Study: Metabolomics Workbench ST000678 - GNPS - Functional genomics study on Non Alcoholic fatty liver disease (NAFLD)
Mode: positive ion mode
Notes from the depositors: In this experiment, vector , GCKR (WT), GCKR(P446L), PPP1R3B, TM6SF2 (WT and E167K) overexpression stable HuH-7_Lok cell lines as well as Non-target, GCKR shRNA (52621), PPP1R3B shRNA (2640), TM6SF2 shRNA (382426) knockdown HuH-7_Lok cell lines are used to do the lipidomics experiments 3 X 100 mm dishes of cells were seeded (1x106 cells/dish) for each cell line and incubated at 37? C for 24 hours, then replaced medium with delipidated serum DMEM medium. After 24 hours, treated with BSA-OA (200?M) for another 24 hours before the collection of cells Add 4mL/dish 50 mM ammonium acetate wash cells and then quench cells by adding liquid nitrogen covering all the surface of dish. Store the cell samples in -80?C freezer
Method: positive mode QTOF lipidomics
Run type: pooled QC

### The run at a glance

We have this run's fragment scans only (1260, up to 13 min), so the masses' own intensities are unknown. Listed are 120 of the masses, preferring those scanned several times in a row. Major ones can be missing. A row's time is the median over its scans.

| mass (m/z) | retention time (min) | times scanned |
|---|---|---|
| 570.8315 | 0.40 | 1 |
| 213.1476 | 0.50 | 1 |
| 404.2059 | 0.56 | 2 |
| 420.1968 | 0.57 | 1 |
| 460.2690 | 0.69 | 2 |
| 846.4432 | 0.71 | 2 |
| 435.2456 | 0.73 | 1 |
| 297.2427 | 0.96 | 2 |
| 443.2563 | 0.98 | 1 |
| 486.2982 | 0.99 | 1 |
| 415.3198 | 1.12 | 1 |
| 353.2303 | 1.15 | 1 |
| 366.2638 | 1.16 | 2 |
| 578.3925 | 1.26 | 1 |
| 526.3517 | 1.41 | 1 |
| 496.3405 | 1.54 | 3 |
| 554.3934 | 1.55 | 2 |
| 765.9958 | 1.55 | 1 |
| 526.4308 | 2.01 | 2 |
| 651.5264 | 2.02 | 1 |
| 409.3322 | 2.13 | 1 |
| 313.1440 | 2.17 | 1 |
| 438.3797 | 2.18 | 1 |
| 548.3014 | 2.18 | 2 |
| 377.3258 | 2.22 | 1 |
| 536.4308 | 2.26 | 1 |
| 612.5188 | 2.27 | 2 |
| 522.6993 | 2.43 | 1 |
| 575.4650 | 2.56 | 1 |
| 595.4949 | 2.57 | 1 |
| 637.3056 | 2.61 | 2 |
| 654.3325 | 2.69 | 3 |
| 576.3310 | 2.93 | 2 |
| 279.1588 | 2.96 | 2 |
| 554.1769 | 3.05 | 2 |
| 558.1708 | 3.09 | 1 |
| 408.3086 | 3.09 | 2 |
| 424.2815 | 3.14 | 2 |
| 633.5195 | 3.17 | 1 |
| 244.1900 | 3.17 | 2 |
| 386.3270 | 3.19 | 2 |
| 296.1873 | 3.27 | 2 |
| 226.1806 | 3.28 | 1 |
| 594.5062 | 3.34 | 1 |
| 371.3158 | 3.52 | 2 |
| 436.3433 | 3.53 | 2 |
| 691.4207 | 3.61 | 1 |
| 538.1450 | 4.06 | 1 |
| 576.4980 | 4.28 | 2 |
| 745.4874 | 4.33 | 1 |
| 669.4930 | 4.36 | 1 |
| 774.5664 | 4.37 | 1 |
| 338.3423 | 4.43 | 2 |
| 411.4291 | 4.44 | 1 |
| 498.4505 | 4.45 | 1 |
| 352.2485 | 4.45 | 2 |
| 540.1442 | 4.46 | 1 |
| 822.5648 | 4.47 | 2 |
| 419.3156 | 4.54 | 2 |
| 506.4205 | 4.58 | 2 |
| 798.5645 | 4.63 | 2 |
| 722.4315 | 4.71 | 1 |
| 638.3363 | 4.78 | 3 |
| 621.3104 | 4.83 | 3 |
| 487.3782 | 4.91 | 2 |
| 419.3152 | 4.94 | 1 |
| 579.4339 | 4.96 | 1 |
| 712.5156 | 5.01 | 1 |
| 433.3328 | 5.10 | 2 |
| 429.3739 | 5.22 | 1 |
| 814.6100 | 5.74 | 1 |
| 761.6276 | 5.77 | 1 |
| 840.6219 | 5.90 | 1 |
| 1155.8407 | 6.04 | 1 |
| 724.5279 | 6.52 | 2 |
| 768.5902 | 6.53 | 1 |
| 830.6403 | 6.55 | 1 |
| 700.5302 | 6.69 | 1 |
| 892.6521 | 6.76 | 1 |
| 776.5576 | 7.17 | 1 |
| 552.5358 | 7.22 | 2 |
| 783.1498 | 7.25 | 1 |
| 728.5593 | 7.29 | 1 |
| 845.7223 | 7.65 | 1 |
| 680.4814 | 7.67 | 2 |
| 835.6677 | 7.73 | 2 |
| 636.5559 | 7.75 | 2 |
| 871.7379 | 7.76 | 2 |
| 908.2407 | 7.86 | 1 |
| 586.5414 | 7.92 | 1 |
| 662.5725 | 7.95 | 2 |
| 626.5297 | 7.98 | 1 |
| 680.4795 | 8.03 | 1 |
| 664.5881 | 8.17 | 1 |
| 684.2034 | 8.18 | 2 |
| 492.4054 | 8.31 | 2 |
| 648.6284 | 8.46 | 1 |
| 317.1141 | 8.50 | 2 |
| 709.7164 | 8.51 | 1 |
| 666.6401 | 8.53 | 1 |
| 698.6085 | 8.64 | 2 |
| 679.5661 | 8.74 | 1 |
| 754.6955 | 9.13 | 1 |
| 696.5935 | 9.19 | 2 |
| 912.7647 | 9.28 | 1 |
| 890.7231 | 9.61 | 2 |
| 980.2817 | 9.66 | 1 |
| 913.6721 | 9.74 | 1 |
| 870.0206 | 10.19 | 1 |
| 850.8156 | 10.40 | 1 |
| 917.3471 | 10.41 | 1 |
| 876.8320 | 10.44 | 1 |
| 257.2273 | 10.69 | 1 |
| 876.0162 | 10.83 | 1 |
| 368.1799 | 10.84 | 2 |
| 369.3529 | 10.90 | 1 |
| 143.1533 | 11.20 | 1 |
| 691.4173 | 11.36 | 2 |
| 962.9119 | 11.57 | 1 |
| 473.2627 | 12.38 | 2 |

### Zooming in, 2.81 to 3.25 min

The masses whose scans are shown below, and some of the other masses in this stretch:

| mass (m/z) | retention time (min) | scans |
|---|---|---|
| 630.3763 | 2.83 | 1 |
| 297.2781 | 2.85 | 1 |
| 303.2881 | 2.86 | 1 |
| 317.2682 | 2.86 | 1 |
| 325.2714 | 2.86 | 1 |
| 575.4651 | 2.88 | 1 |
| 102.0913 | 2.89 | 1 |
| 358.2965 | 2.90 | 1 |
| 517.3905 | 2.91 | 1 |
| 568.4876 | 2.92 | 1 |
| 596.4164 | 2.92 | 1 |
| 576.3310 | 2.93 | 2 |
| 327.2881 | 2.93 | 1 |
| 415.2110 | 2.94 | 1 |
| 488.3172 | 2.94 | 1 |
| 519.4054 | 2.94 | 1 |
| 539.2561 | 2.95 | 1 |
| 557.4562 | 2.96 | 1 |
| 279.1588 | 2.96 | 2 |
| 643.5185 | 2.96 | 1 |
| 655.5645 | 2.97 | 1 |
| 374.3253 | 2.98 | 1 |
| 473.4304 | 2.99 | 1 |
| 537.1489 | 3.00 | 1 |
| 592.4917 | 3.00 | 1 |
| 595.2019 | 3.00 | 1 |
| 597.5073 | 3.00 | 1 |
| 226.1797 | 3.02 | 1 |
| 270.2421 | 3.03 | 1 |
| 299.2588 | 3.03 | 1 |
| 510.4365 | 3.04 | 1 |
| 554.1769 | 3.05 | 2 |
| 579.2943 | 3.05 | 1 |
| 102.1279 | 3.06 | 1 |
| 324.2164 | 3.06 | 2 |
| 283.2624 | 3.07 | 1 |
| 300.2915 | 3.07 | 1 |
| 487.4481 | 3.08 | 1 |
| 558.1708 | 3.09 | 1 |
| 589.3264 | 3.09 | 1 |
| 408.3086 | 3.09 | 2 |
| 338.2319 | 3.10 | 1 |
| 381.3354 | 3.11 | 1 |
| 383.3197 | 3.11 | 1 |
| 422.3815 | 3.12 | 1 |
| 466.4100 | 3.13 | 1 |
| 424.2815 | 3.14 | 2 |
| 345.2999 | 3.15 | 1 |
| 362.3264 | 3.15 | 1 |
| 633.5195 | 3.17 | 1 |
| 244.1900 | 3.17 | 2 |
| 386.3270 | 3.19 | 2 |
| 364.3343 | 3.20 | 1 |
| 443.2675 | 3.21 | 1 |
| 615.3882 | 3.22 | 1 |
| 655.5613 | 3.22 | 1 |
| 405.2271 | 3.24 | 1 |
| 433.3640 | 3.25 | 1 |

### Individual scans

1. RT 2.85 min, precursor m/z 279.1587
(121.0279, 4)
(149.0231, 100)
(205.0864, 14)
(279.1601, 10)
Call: Ion C16H23O4+, likely [M+H]+ of C16H22O4; structure open. (p = 0.86).
Fragment ions:
- m/z 121.0279 C7H5O2+ (loss of C9H18O2)
- m/z 149.0231 C8H5O3+ (loss of C8H18O)
- m/z 205.0864 C12H13O3+ (loss of C4H10O)
- m/z 279.1601 C16H23O4+ precursor
Chance of each structure for C16H22O4 [M+H]+:
- Dibutyl phthalate, CCCCOC(=O)c1ccccc1C(=O)OCCCC: 0.38
- Diisobutyl phthalate, CC(C)COC(=O)c1ccccc1C(=O)OCC(C)C: 0.08
- Octyl hydrogen phthalate, CCCCCCCCOC(=O)c1ccccc1C(=O)O: 0.06
- Butyl isobutyl phthalate, CCCCOC(=O)c1ccccc1C(=O)OCC(C)C: 0.03
- something else: 0.45

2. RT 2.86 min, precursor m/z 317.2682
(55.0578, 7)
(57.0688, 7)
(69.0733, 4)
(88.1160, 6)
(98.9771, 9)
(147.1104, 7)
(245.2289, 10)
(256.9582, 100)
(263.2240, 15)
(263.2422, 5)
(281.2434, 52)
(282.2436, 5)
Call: Ion formula probably C18H37O4+. The call may need more than this one scan.

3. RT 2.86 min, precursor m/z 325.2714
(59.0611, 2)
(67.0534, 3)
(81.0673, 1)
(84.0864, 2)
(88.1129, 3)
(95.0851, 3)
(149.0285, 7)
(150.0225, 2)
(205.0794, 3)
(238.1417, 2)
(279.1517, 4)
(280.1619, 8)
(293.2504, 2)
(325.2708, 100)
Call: Composition C18H38NaO3+; not identified further. Another ion of the same compound would help confirm this.

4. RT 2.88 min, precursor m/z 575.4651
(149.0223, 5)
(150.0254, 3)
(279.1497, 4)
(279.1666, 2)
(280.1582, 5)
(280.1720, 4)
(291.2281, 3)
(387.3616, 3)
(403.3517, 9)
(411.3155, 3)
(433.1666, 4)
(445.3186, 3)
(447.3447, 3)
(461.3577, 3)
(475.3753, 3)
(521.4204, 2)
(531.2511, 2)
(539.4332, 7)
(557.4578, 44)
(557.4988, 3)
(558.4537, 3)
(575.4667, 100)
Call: Ion formula probably C36H63O5+. The call may need more than this one scan. (p = 0.57).
Fragment ions:
- m/z 149.0223 C8H5O3+
- m/z 387.3616 C27H47O+ (loss of C9H16O4)
- m/z 447.3447 C28H47O4+ (loss of C8H16O)
- m/z 475.3753 C30H51O4+ (loss of C6H12O)
- m/z 521.4204 C32H57O5+ (loss of C4H6)
- m/z 557.4578 C36H61O4+ (loss of H2O)
- m/z 575.4667 C36H63O5+ precursor

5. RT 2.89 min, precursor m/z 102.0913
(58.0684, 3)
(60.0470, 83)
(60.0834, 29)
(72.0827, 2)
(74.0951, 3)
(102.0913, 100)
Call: Ion formula probably C5H12NO+.

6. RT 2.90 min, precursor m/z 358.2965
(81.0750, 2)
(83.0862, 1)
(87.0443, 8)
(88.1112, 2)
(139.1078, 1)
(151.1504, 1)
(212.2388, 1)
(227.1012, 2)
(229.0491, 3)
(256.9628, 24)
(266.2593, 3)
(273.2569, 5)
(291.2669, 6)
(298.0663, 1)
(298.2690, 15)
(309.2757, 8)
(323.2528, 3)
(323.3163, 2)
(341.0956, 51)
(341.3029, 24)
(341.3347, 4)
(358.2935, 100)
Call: Ion formula probably C20H40NO4+. The call may need more than this one scan.

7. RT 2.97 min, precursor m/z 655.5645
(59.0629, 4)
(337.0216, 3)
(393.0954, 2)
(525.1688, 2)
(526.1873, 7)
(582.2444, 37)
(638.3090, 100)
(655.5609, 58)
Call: Ion formula probably C38H75N2O6+. Another ion of the same compound would help confirm this. Much of the strong signal is not assigned to this ion.

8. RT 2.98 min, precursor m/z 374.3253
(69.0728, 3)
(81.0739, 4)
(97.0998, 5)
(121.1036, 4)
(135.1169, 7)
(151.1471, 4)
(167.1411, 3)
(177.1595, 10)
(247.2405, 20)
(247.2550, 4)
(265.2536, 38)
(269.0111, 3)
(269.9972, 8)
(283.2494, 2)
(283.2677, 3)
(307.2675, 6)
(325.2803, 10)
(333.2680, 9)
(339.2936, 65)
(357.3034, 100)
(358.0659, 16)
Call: Composition C21H44NO4+; not identified further. This scan alone may not settle the call.

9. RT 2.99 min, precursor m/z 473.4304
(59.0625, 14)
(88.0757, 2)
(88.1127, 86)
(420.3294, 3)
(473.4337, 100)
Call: Fragments with one fitting formula: 88.1127 C5H14N+. Tentative formulas, best first: C27H57N2O4+, score 0.37.

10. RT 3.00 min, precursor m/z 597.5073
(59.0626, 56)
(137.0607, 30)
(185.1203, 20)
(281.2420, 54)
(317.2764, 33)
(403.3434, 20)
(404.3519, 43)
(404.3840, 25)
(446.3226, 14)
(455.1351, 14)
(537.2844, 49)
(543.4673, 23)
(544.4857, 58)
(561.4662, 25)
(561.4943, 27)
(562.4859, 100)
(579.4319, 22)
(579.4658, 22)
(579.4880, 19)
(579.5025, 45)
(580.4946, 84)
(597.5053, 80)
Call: Ion formula probably C36H69O6+. Another ion of the same compound would help confirm this.

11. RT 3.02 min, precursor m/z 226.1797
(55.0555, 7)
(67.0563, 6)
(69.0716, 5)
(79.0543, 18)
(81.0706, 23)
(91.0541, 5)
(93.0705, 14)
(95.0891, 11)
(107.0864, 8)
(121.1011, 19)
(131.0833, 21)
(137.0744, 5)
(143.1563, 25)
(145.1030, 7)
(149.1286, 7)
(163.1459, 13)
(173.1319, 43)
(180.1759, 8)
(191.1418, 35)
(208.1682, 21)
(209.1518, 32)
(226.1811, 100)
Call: Composition C13H24NO2+; not identified further. This scan alone may not settle the call.

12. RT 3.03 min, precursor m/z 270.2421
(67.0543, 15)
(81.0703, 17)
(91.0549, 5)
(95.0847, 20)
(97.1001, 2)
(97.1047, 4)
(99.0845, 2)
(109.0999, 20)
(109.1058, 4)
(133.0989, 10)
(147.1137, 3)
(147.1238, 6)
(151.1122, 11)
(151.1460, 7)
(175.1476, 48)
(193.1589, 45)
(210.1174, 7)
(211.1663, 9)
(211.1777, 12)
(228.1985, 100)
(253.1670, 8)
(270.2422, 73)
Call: Fragments with one fitting formula: 95.0847 C7H11+, 81.0703 C6H9+, 67.0543 C5H7+.

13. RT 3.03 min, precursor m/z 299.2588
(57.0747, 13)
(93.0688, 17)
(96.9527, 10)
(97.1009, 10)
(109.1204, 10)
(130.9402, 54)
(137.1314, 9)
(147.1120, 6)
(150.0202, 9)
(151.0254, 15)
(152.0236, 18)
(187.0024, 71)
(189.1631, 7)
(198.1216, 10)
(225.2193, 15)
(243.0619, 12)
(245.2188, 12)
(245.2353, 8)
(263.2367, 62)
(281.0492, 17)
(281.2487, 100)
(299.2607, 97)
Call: Mass differences fit H2O to 281.2487, 2 H2O to 263.2367. Fragments with one fitting formula: 97.1009 C7H13+.

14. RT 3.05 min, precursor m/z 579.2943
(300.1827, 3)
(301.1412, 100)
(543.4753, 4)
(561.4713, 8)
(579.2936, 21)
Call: Ion formula probably C32H44NaO8+. (p = 0.90).
Fragment ions:
- m/z 301.1412 C16H22NaO4+
- m/z 579.2936 C32H44NaO8+ precursor

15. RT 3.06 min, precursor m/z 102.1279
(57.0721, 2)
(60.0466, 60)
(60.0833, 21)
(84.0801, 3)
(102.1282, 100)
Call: Ion formula probably C6H16N+.

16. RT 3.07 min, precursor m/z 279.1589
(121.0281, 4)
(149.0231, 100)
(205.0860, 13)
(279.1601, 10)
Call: Ion C16H23O4+, likely [M+H]+ of C16H22O4; structure open. (p = 0.88).
Fragment ions:
- m/z 121.0281 C7H5O2+ (loss of C9H18O2)
- m/z 149.0231 C8H5O3+ (loss of C8H18O)
- m/z 205.0860 C12H13O3+ (loss of C4H10O)
- m/z 279.1601 C16H23O4+ precursor
Chance of each structure for C16H22O4 [M+H]+:
- Dibutyl phthalate, CCCCOC(=O)c1ccccc1C(=O)OCCCC: 0.38
- Diisobutyl phthalate, CC(C)COC(=O)c1ccccc1C(=O)OCC(C)C: 0.08
- Octyl hydrogen phthalate, CCCCCCCCOC(=O)c1ccccc1C(=O)O: 0.06
- Butyl isobutyl phthalate, CCCCOC(=O)c1ccccc1C(=O)OCC(C)C: 0.03
- something else: 0.45

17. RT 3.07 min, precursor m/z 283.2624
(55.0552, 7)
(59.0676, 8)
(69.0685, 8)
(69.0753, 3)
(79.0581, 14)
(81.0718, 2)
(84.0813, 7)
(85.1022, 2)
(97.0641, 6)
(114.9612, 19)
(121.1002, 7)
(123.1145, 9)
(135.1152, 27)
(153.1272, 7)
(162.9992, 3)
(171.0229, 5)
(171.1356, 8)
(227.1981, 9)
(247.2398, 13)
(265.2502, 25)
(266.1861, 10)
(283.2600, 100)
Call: Mass differences fit 2 H2O to 247.2398.

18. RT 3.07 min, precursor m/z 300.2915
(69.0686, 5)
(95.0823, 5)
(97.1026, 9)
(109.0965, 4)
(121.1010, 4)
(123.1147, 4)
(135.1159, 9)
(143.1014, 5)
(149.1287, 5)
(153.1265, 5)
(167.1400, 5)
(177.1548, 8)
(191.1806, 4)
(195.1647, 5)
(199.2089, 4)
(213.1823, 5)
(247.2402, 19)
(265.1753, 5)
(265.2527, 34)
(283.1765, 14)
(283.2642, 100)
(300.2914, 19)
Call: Ion formula probably C18H38NO2+. Another ion of the same compound would help confirm this. (p = 0.74).
Fragment ions:
- m/z 121.1010 C9H13+
- m/z 135.1159 C10H15+
- m/z 153.1265 C10H17O+
- m/z 265.2527 C18H33O+ (loss of H2O + NH3)
- m/z 283.2642 C18H35O2+ (loss of NH3)
- m/z 300.2914 C18H38NO2+ precursor

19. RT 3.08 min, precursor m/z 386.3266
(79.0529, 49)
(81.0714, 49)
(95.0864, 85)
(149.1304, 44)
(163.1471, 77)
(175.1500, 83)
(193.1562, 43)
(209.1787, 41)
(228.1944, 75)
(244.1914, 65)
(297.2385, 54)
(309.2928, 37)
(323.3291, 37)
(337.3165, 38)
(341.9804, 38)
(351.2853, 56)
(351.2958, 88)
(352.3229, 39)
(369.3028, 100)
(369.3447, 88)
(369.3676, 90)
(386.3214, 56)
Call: Ion formula probably C22H44NO4+.

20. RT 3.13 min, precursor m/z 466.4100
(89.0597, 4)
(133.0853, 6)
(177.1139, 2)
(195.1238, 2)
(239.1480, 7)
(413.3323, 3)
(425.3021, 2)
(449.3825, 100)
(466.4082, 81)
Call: [M+NH4]+ of C25H52O6; a weak lead is CCCCCCCCCCCCCCCOCCOCCOCCOCCOCCO or something close to it. (p = 0.58). Class: Organooxygen compounds.
Fragment ions:
- m/z 239.1480 C10H23O6+
- m/z 449.3825 C25H53O6+ (loss of NH3)
- m/z 466.4082 C25H56NO6+ precursor

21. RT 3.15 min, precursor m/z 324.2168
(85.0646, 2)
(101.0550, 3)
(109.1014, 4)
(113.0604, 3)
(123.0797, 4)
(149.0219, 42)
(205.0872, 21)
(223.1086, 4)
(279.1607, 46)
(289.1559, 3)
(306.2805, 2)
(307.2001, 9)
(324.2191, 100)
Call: Fragments with one fitting formula: 113.0604 C6H9O2+, 109.1014 C8H13+.

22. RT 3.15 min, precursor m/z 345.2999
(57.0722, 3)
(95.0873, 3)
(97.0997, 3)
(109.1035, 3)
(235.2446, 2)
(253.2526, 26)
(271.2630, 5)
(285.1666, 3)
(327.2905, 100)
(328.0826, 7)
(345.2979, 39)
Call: A weak lead: MG 17:0, C20H40O4, [M+H]+. This scan alone may not settle the call. (p = 0.53).
Fragment ions:
- m/z 253.2526 C17H33O+ (loss of C3H8O3)
- m/z 271.2630 C17H35O2+ (loss of C3H6O2)
- m/z 327.2905 C20H39O3+ (loss of H2O)
- m/z 345.2979 C20H41O4+ precursor

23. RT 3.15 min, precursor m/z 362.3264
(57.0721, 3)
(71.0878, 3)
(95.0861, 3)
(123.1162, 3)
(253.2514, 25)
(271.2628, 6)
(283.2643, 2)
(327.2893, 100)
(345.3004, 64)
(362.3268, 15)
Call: Comes out with scan 22, and the two masses fit one molecule, C20H40O4, as [M+H]+ there and [M+NH4]+ here. Probably MG 17:0, C20H40O4, as [M+NH4]+. (p = 0.83).
Fragment ions:
- m/z 253.2514 C17H33O+
- m/z 271.2628 C17H35O2+ (loss of C3H9NO2)
- m/z 327.2893 C20H39O3+ (loss of H2O + NH3)
- m/z 345.3004 C20H41O4+ (loss of NH3)
- m/z 362.3268 C20H44NO4+ precursor

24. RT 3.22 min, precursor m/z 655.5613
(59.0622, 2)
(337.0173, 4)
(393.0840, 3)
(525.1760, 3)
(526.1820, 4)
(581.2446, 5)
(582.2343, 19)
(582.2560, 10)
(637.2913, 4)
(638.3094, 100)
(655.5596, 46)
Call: Composition C38H75N2O6+; not identified further. Another ion of the same compound would help confirm this. Much of the strong signal is not assigned to this ion.

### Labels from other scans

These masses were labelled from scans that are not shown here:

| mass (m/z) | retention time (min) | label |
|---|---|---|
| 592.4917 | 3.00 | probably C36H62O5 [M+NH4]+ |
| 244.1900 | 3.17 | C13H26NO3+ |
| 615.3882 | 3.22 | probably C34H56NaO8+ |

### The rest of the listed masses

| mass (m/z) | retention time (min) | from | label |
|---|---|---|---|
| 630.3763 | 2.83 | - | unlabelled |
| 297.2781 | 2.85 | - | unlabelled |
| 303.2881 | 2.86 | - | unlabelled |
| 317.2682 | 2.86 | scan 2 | tentatively C18H37O4+ |
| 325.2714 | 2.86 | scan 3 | probably C18H38NaO3+ |
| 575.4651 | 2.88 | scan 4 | tentatively C36H63O5+ |
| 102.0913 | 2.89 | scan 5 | tentatively C5H12NO+ |
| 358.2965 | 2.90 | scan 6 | tentatively C20H40NO4+ |
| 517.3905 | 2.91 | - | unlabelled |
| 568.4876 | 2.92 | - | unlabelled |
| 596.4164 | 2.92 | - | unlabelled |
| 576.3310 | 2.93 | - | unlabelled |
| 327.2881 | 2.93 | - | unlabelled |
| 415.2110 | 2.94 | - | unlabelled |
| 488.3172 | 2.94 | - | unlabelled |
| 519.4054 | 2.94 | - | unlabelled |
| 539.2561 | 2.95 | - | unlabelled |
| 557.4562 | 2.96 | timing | probably [M+H-H2O]+ of the molecule that gives 592.4917 (C36H62O5) |
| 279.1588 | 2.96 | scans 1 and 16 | probably C16H22O4 [M+H]+ |
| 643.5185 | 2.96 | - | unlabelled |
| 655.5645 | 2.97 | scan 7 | tentatively C38H75N2O6+ (the spectrum may be mixed) |
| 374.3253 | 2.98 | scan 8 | probably C21H44NO4+ |
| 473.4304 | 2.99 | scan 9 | unlabelled |
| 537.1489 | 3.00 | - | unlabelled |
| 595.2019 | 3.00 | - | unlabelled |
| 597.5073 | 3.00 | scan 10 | tentatively C36H69O6+ |
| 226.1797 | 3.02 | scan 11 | probably C13H24NO2+ |
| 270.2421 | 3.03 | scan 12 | unlabelled |
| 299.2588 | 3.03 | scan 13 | unlabelled |
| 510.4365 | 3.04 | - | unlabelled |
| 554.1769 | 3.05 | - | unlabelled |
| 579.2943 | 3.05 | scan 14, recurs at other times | tentatively C32H44NaO8+ (perhaps background, or a peak's tail) |
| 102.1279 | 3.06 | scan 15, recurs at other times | tentatively C6H16N+ (perhaps background, or a peak's tail) |
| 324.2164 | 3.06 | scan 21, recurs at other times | unlabelled (perhaps background, or a peak's tail) |
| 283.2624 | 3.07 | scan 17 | unlabelled |
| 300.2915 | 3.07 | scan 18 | tentatively C18H38NO2+ |
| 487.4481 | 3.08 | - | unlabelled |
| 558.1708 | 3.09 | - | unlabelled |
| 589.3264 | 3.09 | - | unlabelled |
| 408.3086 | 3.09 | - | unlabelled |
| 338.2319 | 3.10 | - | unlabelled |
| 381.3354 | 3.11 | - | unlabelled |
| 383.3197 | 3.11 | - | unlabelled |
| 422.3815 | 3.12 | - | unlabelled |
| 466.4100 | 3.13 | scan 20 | tentatively CCCCCCCCCCCCCCCOCCOCCOCCOCCOCCO or an isomer, C25H52O6 [M+NH4]+, usually a lab contaminant |
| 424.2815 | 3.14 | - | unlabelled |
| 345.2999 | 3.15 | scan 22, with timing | probably [M+H]+ of the molecule that gives 362.3264 (likely MG 17:0) |
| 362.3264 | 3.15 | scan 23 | likely MG 17:0, C20H40O4 [M+NH4]+ |
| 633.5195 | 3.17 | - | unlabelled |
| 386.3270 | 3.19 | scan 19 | tentatively C22H44NO4+ |
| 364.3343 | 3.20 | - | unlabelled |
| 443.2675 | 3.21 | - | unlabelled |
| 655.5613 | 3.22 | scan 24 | probably C38H75N2O6+ (the spectrum may be mixed) |
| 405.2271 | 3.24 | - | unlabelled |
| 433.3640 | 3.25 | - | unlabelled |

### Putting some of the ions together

- At 3.00 min, 2 masses probably come from one molecule, C36H62O5: 592.4917 [M+NH4]+ and 557.4562 [M+H-H2O]+.
- At 3.15 min, 2 masses probably come from one molecule, likely MG 17:0 (C20H40O4): 362.3264 [M+NH4]+ and 345.2999 [M+H]+.